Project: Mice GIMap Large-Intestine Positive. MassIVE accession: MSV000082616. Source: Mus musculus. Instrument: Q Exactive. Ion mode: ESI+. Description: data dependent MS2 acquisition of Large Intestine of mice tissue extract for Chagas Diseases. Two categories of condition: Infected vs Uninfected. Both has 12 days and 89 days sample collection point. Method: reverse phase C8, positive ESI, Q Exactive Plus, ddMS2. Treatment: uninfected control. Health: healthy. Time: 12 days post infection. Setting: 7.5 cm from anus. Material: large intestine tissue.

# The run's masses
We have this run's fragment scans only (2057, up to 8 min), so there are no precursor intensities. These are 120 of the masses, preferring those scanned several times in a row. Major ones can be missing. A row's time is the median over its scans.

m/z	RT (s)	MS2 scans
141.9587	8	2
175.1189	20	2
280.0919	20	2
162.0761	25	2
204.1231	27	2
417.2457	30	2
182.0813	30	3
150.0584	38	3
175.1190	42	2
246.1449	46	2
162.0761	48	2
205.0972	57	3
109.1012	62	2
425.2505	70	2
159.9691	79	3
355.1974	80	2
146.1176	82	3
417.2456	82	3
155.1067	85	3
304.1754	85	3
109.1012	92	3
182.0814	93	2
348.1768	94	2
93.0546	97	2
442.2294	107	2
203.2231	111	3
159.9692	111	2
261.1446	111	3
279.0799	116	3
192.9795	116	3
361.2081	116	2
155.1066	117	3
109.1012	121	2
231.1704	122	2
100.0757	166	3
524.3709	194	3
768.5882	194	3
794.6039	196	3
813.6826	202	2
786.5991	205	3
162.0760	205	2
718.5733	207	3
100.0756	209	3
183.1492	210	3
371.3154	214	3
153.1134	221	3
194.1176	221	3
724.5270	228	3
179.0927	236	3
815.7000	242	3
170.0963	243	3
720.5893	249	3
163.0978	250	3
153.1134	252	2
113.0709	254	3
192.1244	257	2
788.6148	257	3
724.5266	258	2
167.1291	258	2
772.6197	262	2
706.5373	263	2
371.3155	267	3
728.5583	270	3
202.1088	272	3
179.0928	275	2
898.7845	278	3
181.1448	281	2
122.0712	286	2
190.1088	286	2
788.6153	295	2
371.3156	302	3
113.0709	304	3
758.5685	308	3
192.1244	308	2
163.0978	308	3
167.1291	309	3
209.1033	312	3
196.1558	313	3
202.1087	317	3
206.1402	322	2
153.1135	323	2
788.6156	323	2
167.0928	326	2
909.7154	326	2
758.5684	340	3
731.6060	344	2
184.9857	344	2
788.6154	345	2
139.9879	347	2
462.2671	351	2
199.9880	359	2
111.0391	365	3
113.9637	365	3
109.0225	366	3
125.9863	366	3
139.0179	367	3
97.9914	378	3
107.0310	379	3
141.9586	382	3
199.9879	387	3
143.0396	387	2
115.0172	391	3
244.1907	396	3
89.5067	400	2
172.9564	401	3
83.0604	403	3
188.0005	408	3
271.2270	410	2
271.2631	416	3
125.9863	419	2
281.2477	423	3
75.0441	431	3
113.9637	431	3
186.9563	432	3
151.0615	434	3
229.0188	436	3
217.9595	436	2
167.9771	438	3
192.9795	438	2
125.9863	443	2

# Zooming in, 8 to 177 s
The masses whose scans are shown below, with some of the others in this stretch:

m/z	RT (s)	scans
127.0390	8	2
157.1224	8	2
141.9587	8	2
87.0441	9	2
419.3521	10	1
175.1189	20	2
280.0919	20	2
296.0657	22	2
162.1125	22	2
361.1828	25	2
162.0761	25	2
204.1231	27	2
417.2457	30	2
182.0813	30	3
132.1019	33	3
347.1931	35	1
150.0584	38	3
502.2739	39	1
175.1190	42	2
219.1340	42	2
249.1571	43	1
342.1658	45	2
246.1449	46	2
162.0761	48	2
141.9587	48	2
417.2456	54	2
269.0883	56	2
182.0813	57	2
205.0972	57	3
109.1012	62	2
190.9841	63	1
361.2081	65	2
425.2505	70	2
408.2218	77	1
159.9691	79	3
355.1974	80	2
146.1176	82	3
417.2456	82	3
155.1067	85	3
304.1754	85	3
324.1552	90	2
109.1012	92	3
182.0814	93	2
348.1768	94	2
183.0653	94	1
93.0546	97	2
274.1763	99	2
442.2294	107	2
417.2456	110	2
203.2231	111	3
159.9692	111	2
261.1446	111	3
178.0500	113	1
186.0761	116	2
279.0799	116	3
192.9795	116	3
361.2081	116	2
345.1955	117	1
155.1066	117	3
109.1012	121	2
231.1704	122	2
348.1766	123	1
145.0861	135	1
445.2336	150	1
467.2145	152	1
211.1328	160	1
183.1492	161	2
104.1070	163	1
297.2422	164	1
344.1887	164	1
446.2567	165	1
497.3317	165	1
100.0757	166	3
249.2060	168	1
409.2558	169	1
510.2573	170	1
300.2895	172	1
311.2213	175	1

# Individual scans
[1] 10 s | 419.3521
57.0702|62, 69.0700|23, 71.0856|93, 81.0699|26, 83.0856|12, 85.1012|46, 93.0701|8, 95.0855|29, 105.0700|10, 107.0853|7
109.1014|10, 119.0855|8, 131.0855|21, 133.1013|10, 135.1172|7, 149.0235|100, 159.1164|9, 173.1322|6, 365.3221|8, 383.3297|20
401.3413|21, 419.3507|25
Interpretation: C27H47O3+; most likely C27H46O3 as [M+H]+. No structure assigned. (p = 0.76). Class: Steroids and steroid derivatives.
Annotated peaks: 57.0702 C4H9+; 69.0700 C5H9+; 71.0856 C5H11+; 81.0699 C6H9+; 83.0856 C6H11+; 85.1012 C6H13+; 93.0701 C7H9+; 95.0855 C7H11+; 105.0700 C8H9+; 107.0853 C8H11+; 109.1014 C8H13+; 119.0855 C9H11+; 131.0855 C10H11+; 133.1013 C10H13+; 135.1172 C10H15+; 159.1164 C12H15+; 173.1322 C13H17+; 383.3297 C27H43O+; 401.3413 C27H45O2+; 419.3507 C27H47O3+ (precursor)
Candidates for C27H46O3 [M+H]+, with the chance of each: 7alpha,25-dihydroxycholesterol, CC(CCCC(C)(C)O)C1CCC2C3C(O)C=C4CC(O)CCC4(C)C3CCC12C: 25%; CC(C)CCCC(C)C1CCC2C3CC(=O)C4CC(O)C(O)CC4(C)C3CCC12C: 8%; CC(C)CCCC(C)C1CCC2C3CC4OC45C(O)C(O)CCC5(C)C3CCC12C: 7%; CC(C)CCCC(C)C1CCC2C3C(O)C=C4CC(O)C(O)CC4(C)C3CCC12C: 6%; CC(C)CCCC(C)C1CCC2C3CC(=O)C4C(O)C(O)CCC4(C)C3CCC12C: 5%; other: 49%

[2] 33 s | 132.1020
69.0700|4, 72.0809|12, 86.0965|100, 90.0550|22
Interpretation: [M+H]+ of C6H13NO2; a weak lead is Leucine, CC(C)CC(N)C(=O)O or something close to it. (p = 0.54). Class: Carboxylic acids and derivatives.
Annotated peaks: 69.0700 C5H9+; 72.0809 C4H10N+; 86.0965 C5H12N+; 90.0550 C3H8NO2+
Candidates for C6H13NO2 [M+H]+, with the chance of each: Leucine, CC(C)CC(N)C(=O)O: 16%; Isoleucine, CCC(C)C(N)C(=O)O: 9%; other: 75%

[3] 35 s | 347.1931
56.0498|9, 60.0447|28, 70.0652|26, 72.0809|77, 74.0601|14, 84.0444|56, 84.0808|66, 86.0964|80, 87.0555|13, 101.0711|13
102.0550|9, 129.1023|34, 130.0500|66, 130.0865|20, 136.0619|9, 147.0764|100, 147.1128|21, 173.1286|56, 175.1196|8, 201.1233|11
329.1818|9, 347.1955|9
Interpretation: C14H27N4O6+; most likely C14H26N4O6 as [M+H]+. No structure assigned. (p = 0.98). Class: Polypeptides.
Annotated peaks: 56.0498 C3H6N+; 60.0447 C2H6NO+; 70.0652 C4H8N+; 72.0809 C4H10N+; 74.0601 C3H8NO+; 84.0444 C4H6NO+; 84.0808 C5H10N+; 86.0964 C5H12N+; 87.0555 C3H7N2O+; 101.0711 C4H9N2O+; 102.0550 C4H8NO2+; 129.1023 C6H13N2O+; 130.0500 C5H8NO3+; 130.0865 C6H12NO2+; 147.0764 C5H11N2O3+; 147.1128 C6H15N2O2+; 173.1286 C8H17N2O2+; 175.1196 C6H15N4O2+; 201.1233 C9H17N2O3+; 329.1818 C14H25N4O5+; 347.1955 C14H27N4O6+ (precursor)
Candidates for C14H26N4O6 [M+H]+, with the chance of each: Leu-Ser-Gln, CC(C)CC(N)C(=O)NC(CO)C(=O)NC(CCC(N)=O)C(=O)O: 8%; Ser-Leu-Gln, CC(C)CC(NC(=O)C(N)CO)C(=O)NC(CCC(N)=O)C(=O)O: 6%; other: 86%

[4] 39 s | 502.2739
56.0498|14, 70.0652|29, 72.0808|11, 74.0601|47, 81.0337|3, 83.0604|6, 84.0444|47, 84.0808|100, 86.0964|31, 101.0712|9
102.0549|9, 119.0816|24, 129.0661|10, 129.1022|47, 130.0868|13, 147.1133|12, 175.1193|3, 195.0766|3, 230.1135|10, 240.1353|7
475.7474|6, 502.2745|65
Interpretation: Fragments with one fitting formula: 147.1133 C6H15N2O2+, 130.0868 C6H12NO2+, 129.1022 C6H13N2O+, 129.0661 C5H9N2O2+, 119.0816 C4H11N2O2+, 102.0549 C4H8NO2+, 101.0712 C4H9N2O+, 86.0964 C5H12N+, 84.0808 C5H10N+, 84.0444 C4H6NO+, 83.0604 C4H7N2+, 74.0601 C3H8NO+, 72.0808 C4H10N+, 70.0652 C4H8N+, 56.0498 C3H6N+. Formula: undetermined. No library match.

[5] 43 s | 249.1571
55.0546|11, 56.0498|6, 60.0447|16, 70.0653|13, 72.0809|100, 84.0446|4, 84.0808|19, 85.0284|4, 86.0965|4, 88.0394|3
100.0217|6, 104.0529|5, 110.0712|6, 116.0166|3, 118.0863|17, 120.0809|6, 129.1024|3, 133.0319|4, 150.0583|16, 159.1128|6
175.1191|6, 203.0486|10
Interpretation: The ion is C12H22N2NaO2+. A better scan would help confirm this. (p = 0.93).
Annotated peaks: 55.0546 C4H7+; 56.0498 C3H6N+; 60.0447 C2H6NO+; 70.0653 C4H8N+; 72.0809 C4H10N+; 84.0808 C5H10N+; 85.0284 C4H5O2+; 86.0965 C5H12N+; 118.0863 C5H12NO2+; 120.0809 C8H10N+; 159.1128 C7H15N2O2+

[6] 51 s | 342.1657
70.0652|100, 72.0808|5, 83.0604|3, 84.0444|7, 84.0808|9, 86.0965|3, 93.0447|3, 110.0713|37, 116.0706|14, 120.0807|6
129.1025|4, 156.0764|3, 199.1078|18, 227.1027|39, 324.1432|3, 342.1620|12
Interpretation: Likely Pro-Glu-Pro, O=C(O)CCC(NC(=O)C1CCCN1)C(=O)N1CCCC1C(=O)O or a close isomer (C15H23N3O6, [M+H]+). (p = 0.72). Class: Polypeptides.
Annotated peaks: 70.0652 C4H8N+; 72.0808 C4H10N+; 84.0444 C4H6NO+; 84.0808 C5H10N+; 110.0713 C5H8N3+; 116.0706 C5H10NO2+; 120.0807 C8H10N+; 129.1025 C6H13N2O+; 199.1078 C9H15N2O3+; 227.1027 C10H15N2O4+; 342.1620 C15H24N3O6+ (precursor)

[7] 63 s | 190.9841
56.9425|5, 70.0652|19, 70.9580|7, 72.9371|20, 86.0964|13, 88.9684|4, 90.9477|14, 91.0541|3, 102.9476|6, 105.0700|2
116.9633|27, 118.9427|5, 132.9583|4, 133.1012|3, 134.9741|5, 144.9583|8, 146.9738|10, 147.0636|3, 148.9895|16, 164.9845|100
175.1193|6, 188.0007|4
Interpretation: Likely inorganic or metal-containing ion. (p = 0.80)

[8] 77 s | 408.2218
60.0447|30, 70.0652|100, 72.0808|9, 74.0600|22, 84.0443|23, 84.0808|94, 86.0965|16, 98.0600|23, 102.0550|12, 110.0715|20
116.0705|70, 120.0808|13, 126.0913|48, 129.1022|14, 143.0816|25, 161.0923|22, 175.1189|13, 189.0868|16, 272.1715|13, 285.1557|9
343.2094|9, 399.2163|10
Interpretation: Fragments with one fitting formula: 161.0923 C6H13N2O3+, 143.0816 C6H11N2O2+, 129.1022 C6H13N2O+, 126.0913 C7H12NO+, 120.0808 C8H10N+, 116.0705 C5H10NO2+, 110.0715 C5H8N3+, 102.0550 C4H8NO2+, 98.0600 C5H8NO+, 86.0965 C5H12N+, 84.0808 C5H10N+, 84.0443 C4H6NO+, 74.0600 C3H8NO+, 72.0808 C4H10N+, 70.0652 C4H8N+, 60.0447 C2H6NO+. Formula: undetermined. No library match.

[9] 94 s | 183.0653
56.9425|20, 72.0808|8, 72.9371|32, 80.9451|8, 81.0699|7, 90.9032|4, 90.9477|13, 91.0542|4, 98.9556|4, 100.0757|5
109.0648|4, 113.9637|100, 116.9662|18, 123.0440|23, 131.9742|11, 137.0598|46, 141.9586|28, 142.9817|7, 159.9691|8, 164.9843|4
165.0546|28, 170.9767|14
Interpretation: The ion is C9H11O4+. A better scan would help confirm this. Much of the strong signal is not assigned to this ion.

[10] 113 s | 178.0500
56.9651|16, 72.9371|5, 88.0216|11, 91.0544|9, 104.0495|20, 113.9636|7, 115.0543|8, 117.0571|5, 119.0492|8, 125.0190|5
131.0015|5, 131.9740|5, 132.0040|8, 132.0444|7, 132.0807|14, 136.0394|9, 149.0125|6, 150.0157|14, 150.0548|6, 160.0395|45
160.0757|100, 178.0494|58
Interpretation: The ion is C9H8NO3+.

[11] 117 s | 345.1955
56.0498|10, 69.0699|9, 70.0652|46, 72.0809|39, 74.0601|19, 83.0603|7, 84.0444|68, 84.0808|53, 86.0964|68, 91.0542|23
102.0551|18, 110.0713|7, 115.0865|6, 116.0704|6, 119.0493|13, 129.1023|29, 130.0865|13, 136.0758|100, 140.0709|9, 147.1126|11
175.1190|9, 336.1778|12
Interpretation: Fragments with one fitting formula: 147.1126 C6H15N2O2+, 140.0709 C7H10NO2+, 136.0758 C8H10NO+, 130.0865 C6H12NO2+, 129.1023 C6H13N2O+, 116.0704 C5H10NO2+, 115.0865 C5H11N2O+, 110.0713 C5H8N3+, 102.0551 C4H8NO2+, 91.0542 C7H7+, 86.0964 C5H12N+, 84.0808 C5H10N+, 84.0444 C4H6NO+, 83.0603 C4H7N2+, 74.0601 C3H8NO+, 72.0809 C4H10N+, 70.0652 C4H8N+, 69.0699 C5H9+, 56.0498 C3H6N+. Tentative formulas, best first: C15H29N4O3S+, score 0.44. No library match.

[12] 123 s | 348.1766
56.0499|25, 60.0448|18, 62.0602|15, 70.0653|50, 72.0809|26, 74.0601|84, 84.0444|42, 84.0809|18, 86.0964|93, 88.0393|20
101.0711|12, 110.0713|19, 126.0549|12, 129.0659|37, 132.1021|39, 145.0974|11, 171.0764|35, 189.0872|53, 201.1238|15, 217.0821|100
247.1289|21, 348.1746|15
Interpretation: [M+H]+ of C14H25N3O7; a weak lead is Thr-Asp-Ile, CCC(C)C(NC(=O)C(CC(=O)O)NC(=O)C(N)C(C)O)C(=O)O or something close to it. (p = 0.52). Class: Polypeptides.
Annotated peaks: 56.0499 C3H6N+; 60.0448 C2H6NO+; 62.0602 C2H8NO+; 70.0653 C4H8N+; 72.0809 C4H10N+; 74.0601 C3H8NO+; 84.0444 C4H6NO+; 84.0809 C5H10N+; 86.0964 C5H12N+; 88.0393 C3H6NO2+; 101.0711 C4H9N2O+; 110.0713 C5H8N3+; 126.0549 C6H8NO2+; 129.0659 C5H9N2O2+; 132.1021 C6H14NO2+; 145.0974 C6H13N2O2+; 171.0764 C7H11N2O3+; 189.0872 C7H13N2O4+; 201.1238 C9H17N2O3+; 217.0821 C8H13N2O5+; 247.1289 C10H19N2O5+; 348.1746 C14H26N3O7+ (precursor)
Candidates for C14H25N3O7 [M+H]+, with the chance of each: Thr-Asp-Ile, CCC(C)C(NC(=O)C(CC(=O)O)NC(=O)C(N)C(C)O)C(=O)O: 29%; Thr-Asp-Leu, CC(C)CC(NC(=O)C(CC(=O)O)NC(=O)C(N)C(C)O)C(=O)O: 10%; other: 61%

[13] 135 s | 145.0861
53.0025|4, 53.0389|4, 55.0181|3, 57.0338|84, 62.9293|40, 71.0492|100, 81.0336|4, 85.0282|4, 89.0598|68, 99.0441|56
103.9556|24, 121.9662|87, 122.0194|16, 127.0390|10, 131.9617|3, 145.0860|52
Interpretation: The ion is C7H13O3+. (p = 1.00).
Annotated peaks: 53.0389 C4H5+; 57.0338 C3H5O+; 71.0492 C4H7O+; 81.0336 C5H5O+; 85.0282 C4H5O2+; 89.0598 C4H9O2+; 99.0441 C5H7O2+; 145.0860 C7H13O3+ (precursor)
Candidates, with the chance of each: 1-butyrylglycerol, CCCC(=O)OCC(O)CO as [M+H-H2O]+: 21%; 3-oxopropyl butanoate, CCCC(=O)OCCC=O as [M+H]+: 3%; other: 76%

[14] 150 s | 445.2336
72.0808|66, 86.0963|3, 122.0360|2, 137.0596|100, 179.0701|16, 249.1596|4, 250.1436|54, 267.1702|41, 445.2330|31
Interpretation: Tentatively JBIR-94, COc1cc(CCC(=O)NCCCCNC(=O)CCc2ccc(O)c(OC)c2)ccc1O (C24H32N2O6, [M+H]+). (p = 0.69). Class: Phenols.
Annotated peaks: 72.0808 C4H10N+; 137.0596 C8H9O2+; 179.0701 C10H11O3+; 250.1436 C14H20NO3+; 267.1702 C14H23N2O3+; 445.2330 C24H33N2O6+ (precursor)
Candidates for C24H32N2O6 [M+H]+, with the chance of each: JBIR-94, COc1cc(CCC(=O)NCCCCNC(=O)CCc2ccc(O)c(OC)c2)ccc1O: 69%; other: 31%

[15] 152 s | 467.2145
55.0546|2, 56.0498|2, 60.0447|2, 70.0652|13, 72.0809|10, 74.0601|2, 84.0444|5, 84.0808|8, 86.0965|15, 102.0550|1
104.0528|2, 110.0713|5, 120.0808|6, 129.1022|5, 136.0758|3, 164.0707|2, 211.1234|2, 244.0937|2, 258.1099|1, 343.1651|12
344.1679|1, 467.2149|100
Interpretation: Elutes with scan 14, and together they fit one molecule, C24H32N2O6, as [M+H]+ there and [M+Na]+ here. Tentatively JBIR-94, COc1cc(CCC(=O)NCCCCNC(=O)CCc2ccc(O)c(OC)c2)ccc1O (C24H32N2O6, [M+Na]+). This ion alone may not settle the call. (p = 0.53).
Annotated peaks: 55.0546 C4H7+; 56.0498 C3H6N+; 60.0447 C2H6NO+; 70.0652 C4H8N+; 72.0809 C4H10N+; 74.0601 C3H8NO+; 84.0444 C4H6NO+; 84.0808 C5H10N+; 86.0965 C5H12N+; 102.0550 C4H8NO2+; 120.0808 C8H10N+; 129.1022 C6H13N2O+; 136.0758 C8H10NO+; 164.0707 C9H10NO2+; 211.1234 C14H15N2+; 244.0937 C12H15NNaO3+; 258.1099 C13H17NNaO3+; 343.1651 C19H23N2O4+; 467.2149 C24H32N2NaO6+ (precursor)

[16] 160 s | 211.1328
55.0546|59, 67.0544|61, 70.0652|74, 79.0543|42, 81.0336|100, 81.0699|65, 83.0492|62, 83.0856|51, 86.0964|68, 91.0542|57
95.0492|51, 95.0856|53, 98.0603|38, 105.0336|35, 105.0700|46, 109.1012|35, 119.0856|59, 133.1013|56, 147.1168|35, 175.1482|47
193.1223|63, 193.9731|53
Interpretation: Mass differences fit H2O to 193.1223, CH2O2 + H2O to 147.1168. Fragments with one fitting formula: 147.1168 C11H15+, 133.1013 C10H13+, 119.0856 C9H11+, 109.1012 C8H13+, 105.0700 C8H9+, 95.0856 C7H11+, 95.0492 C6H7O+, 91.0542 C7H7+, 86.0964 C5H12N+, 83.0856 C6H11+, 83.0492 C5H7O+, 81.0699 C6H9+, 81.0336 C5H5O+, 79.0543 C6H7+, 67.0544 C5H7+, 55.0546 C4H7+. Formula: undetermined. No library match.

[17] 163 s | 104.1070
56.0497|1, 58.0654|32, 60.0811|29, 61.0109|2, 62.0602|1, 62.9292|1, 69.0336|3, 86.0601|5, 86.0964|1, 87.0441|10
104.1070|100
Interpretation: Likely Choline, C[N+](C)(C)CCO (C5H14NO, [M]+). (p = 0.77). Class: Organonitrogen compounds.
Annotated peaks: 58.0654 C3H8N+ dimethyliminium; 60.0811 C3H10N+ protonated trimethylamine; 86.0964 C5H12N+; 104.1070 C5H14NO+ (precursor)
Candidates for C5H14NO [M]+, with the chance of each: Choline, C[N+](C)(C)CCO: 77%; other: 23%

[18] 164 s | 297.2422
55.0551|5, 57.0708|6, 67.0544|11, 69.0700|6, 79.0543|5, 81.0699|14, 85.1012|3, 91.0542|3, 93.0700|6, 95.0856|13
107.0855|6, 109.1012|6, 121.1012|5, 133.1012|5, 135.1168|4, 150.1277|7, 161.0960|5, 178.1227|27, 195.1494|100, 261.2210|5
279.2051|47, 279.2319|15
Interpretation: The ion is C18H33O3+. Much of the strong signal is not assigned to this ion.

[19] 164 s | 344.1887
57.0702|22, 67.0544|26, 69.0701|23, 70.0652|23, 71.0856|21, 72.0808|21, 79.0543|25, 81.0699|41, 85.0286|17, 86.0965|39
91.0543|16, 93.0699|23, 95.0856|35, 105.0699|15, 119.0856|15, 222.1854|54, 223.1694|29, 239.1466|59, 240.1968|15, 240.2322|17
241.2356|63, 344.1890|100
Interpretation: Best ion formula, uncertain: C17H30NO4S+. (p = 0.69).
Annotated peaks: 57.0702 C4H9+; 67.0544 C5H7+; 69.0701 C5H9+; 70.0652 C4H8N+; 71.0856 C5H11+; 72.0808 C4H10N+; 79.0543 C6H7+; 81.0699 C6H9+; 85.0286 C4H5O2+; 86.0965 C5H12N+; 91.0543 C7H7+; 93.0699 C7H9+; 95.0856 C7H11+; 105.0699 C8H9+; 119.0856 C9H11+; 222.1854 C14H24NO+; 223.1694 C14H23O2+; 239.1466 C14H23OS+; 240.1968 C14H26NO2+; 240.2322 C15H30NO+; 344.1890 C17H30NO4S+ (precursor)

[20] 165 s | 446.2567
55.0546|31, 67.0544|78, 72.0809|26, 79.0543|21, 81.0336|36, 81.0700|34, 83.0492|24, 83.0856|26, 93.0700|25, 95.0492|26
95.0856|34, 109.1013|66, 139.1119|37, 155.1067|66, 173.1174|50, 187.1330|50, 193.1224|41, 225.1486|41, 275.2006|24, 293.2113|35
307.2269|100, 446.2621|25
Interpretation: Best ion formula, uncertain: C22H40NO6S+. (p = 0.88).
Annotated peaks: 55.0546 C4H7+; 67.0544 C5H7+; 72.0809 C4H10N+; 79.0543 C6H7+; 81.0336 C5H5O+; 81.0700 C6H9+; 83.0492 C5H7O+; 83.0856 C6H11+; 93.0700 C7H9+; 95.0492 C6H7O+; 95.0856 C7H11+; 109.1013 C8H13+; 139.1119 C9H15O+; 155.1067 C9H15O2+; 173.1174 C9H17O3+; 187.1330 C10H19O3+; 193.1224 C12H17O2+; 225.1486 C13H21O3+; 275.2006 C18H27O2+; 293.2113 C18H29O3+; 307.2269 C19H31O3+; 446.2621 C22H40NO6S+ (precursor)

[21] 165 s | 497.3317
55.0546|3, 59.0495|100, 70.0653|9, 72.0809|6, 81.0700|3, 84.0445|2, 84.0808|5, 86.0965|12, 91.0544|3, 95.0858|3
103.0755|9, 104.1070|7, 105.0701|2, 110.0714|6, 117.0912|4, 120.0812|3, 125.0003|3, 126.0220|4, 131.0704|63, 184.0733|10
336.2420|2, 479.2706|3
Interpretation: Fragments with one fitting formula: 131.0704 C6H11O3+, 110.0714 C5H8N3+, 104.1070 C5H14NO+, 103.0755 C5H11O2+, 86.0965 C5H12N+, 72.0809 C4H10N+, 70.0653 C4H8N+, 59.0495 C3H7O+. Formula: undetermined. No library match.

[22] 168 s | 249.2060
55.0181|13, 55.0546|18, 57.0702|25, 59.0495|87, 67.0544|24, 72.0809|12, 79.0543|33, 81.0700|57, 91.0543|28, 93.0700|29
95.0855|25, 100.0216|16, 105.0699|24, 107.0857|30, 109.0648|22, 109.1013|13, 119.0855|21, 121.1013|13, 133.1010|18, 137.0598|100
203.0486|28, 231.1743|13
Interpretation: C13H29O4+; most likely C13H28O4 as [M+H]+. No structure assigned. (p = 0.92). Class: Organooxygen compounds. A better scan would help confirm this.
Annotated peaks: 55.0181 C3H3O+; 55.0546 C4H7+; 57.0702 C4H9+; 59.0495 C3H7O+; 67.0544 C5H7+; 79.0543 C6H7+; 81.0700 C6H9+; 91.0543 C7H7+; 93.0700 C7H9+; 95.0855 C7H11+; 105.0699 C8H9+; 107.0857 C8H11+; 109.0648 C7H9O+; 109.1013 C8H13+; 119.0855 C9H11+; 121.1013 C9H13+; 133.1010 C10H13+

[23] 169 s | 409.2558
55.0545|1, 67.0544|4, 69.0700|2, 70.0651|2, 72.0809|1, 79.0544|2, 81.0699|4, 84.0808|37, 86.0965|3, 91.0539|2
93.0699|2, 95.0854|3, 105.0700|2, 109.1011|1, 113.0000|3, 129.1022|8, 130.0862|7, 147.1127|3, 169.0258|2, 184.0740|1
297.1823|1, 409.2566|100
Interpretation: Fragments with one fitting formula: 147.1127 C6H15N2O2+, 130.0862 C6H12NO2+, 129.1022 C6H13N2O+, 95.0854 C7H11+, 86.0965 C5H12N+, 84.0808 C5H10N+, 81.0699 C6H9+, 70.0651 C4H8N+, 67.0544 C5H7+. Tentative formulas, best first: C19H33N6O4+, score 0.11. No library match.

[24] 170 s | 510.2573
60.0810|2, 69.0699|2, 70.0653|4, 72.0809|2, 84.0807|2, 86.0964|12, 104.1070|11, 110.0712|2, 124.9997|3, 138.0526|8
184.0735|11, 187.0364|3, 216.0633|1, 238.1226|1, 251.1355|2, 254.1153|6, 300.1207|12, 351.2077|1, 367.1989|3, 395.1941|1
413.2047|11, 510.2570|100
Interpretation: Fragments with one fitting formula: 110.0712 C5H8N3+, 104.1070 C5H14NO+, 86.0964 C5H12N+, 84.0807 C5H10N+, 72.0809 C4H10N+, 70.0653 C4H8N+, 69.0699 C5H9+, 60.0810 C3H10N+. Tentative formulas, best first: C21H41N3O9P+, score 0.12; C26H37N3NaO6+, score 0.08. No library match.

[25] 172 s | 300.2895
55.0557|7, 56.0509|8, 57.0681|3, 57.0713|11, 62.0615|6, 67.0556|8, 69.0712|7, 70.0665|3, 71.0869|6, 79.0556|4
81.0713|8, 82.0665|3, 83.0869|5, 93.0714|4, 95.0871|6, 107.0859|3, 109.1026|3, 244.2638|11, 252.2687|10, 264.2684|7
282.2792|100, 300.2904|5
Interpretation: C18H38NO2+; most likely C18H37NO2 as [M+H]+. No structure assigned. (p = 0.86).
Annotated peaks: 244.2638 C15H34NO+; 252.2687 C17H34N+; 264.2684 C18H34N+; 282.2792 C18H36NO+; 300.2904 C18H38NO2+ (precursor)

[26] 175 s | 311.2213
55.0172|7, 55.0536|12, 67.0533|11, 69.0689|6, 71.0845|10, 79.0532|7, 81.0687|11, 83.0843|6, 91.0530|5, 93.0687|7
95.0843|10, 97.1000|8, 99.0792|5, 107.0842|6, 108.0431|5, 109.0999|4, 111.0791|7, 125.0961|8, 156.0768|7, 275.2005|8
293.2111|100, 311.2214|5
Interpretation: The ion is C18H31O4+. A better scan would help confirm this. (p = 0.98).
Annotated peaks: 55.0172 C3H3O+; 55.0536 C4H7+; 67.0533 C5H7+; 69.0689 C5H9+; 125.0961 C8H13O+; 275.2005 C18H27O2+; 293.2111 C18H29O3+; 311.2214 C18H31O4+ (precursor)

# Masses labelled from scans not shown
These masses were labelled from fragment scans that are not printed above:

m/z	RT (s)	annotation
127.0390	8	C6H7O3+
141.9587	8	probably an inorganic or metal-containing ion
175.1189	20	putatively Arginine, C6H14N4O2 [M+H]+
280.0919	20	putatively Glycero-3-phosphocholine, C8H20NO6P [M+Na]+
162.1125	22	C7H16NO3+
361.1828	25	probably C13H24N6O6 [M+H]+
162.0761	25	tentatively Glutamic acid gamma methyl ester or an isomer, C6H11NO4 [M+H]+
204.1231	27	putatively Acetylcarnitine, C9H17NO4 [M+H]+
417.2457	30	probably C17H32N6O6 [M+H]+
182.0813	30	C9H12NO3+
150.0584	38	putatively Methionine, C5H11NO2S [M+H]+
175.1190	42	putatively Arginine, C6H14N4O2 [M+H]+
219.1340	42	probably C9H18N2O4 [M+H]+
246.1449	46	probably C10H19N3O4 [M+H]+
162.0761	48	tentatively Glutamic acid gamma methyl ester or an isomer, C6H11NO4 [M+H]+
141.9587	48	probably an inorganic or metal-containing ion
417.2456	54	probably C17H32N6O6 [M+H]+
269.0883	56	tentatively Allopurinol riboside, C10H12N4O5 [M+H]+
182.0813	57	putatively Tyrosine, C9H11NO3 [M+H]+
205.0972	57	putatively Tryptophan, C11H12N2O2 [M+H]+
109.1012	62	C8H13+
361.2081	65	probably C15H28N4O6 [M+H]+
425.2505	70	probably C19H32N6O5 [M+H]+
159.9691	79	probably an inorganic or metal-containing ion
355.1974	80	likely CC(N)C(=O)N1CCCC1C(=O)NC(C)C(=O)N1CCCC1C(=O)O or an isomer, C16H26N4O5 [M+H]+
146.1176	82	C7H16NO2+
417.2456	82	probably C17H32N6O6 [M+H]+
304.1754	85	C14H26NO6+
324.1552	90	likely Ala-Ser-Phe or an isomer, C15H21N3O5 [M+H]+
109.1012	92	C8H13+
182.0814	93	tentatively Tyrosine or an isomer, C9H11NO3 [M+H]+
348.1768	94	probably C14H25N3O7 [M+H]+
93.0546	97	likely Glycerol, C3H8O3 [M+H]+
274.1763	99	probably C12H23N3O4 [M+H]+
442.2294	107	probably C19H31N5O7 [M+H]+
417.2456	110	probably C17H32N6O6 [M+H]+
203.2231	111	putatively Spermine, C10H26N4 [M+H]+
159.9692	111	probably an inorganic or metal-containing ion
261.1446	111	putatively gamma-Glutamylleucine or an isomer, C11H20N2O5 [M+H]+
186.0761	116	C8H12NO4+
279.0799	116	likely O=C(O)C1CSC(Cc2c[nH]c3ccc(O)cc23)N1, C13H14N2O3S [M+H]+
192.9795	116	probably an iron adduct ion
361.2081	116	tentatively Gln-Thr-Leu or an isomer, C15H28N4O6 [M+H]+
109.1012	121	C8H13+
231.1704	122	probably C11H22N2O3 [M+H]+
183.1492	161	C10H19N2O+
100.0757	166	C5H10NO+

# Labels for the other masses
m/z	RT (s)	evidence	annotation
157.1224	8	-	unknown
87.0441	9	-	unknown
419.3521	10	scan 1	probably C27H46O3 [M+H]+
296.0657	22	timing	probably [M+K]+ of the molecule that gives 280.0919 (putatively Glycero-3-phosphocholine)
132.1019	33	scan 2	tentatively Leucine or an isomer, C6H13NO2 [M+H]+
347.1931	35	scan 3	probably C14H26N4O6 [M+H]+
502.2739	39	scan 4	unknown
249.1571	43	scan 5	probably C12H22N2NaO2+
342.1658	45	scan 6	likely Pro-Glu-Pro or an isomer, C15H23N3O6 [M+H]+
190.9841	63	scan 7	probably an inorganic or metal-containing ion
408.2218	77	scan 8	unknown
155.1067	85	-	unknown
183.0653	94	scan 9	probably C9H11O4+ (the spectrum may be mixed)
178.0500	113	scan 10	probably C9H8NO3+
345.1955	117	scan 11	unknown
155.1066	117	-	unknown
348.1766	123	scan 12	tentatively Thr-Asp-Ile or an isomer, C14H25N3O7 [M+H]+
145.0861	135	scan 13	C7H13O3+
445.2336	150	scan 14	tentatively JBIR-94, C24H32N2O6 [M+H]+
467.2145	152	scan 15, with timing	probably [M+Na]+ of the molecule that gives 445.2336 (tentatively JBIR-94)
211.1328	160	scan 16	unknown
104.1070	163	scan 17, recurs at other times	likely Choline, C5H14NO [M]+ (perhaps background, or a peak's tail)
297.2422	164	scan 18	probably C18H33O3+ (the spectrum may be mixed)
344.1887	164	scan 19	tentatively C17H30NO4S+
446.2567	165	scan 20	tentatively C22H40NO6S+
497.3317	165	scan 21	unknown
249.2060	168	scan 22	probably C13H28O4 [M+H]+
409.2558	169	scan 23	unknown
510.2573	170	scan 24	unknown
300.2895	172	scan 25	probably C18H37NO2 [M+H]+
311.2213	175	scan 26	probably C18H31O4+

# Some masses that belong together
- At 20 s, 2 masses probably come from one molecule, putatively Glycero-3-phosphocholine (C8H20NO6P): 280.0919 [M+Na]+ and 296.0657 [M+K]+.
- At 150 s, 2 masses probably come from one molecule, tentatively JBIR-94 (C24H32N2O6): 445.2336 [M+H]+ and 467.2145 [M+Na]+.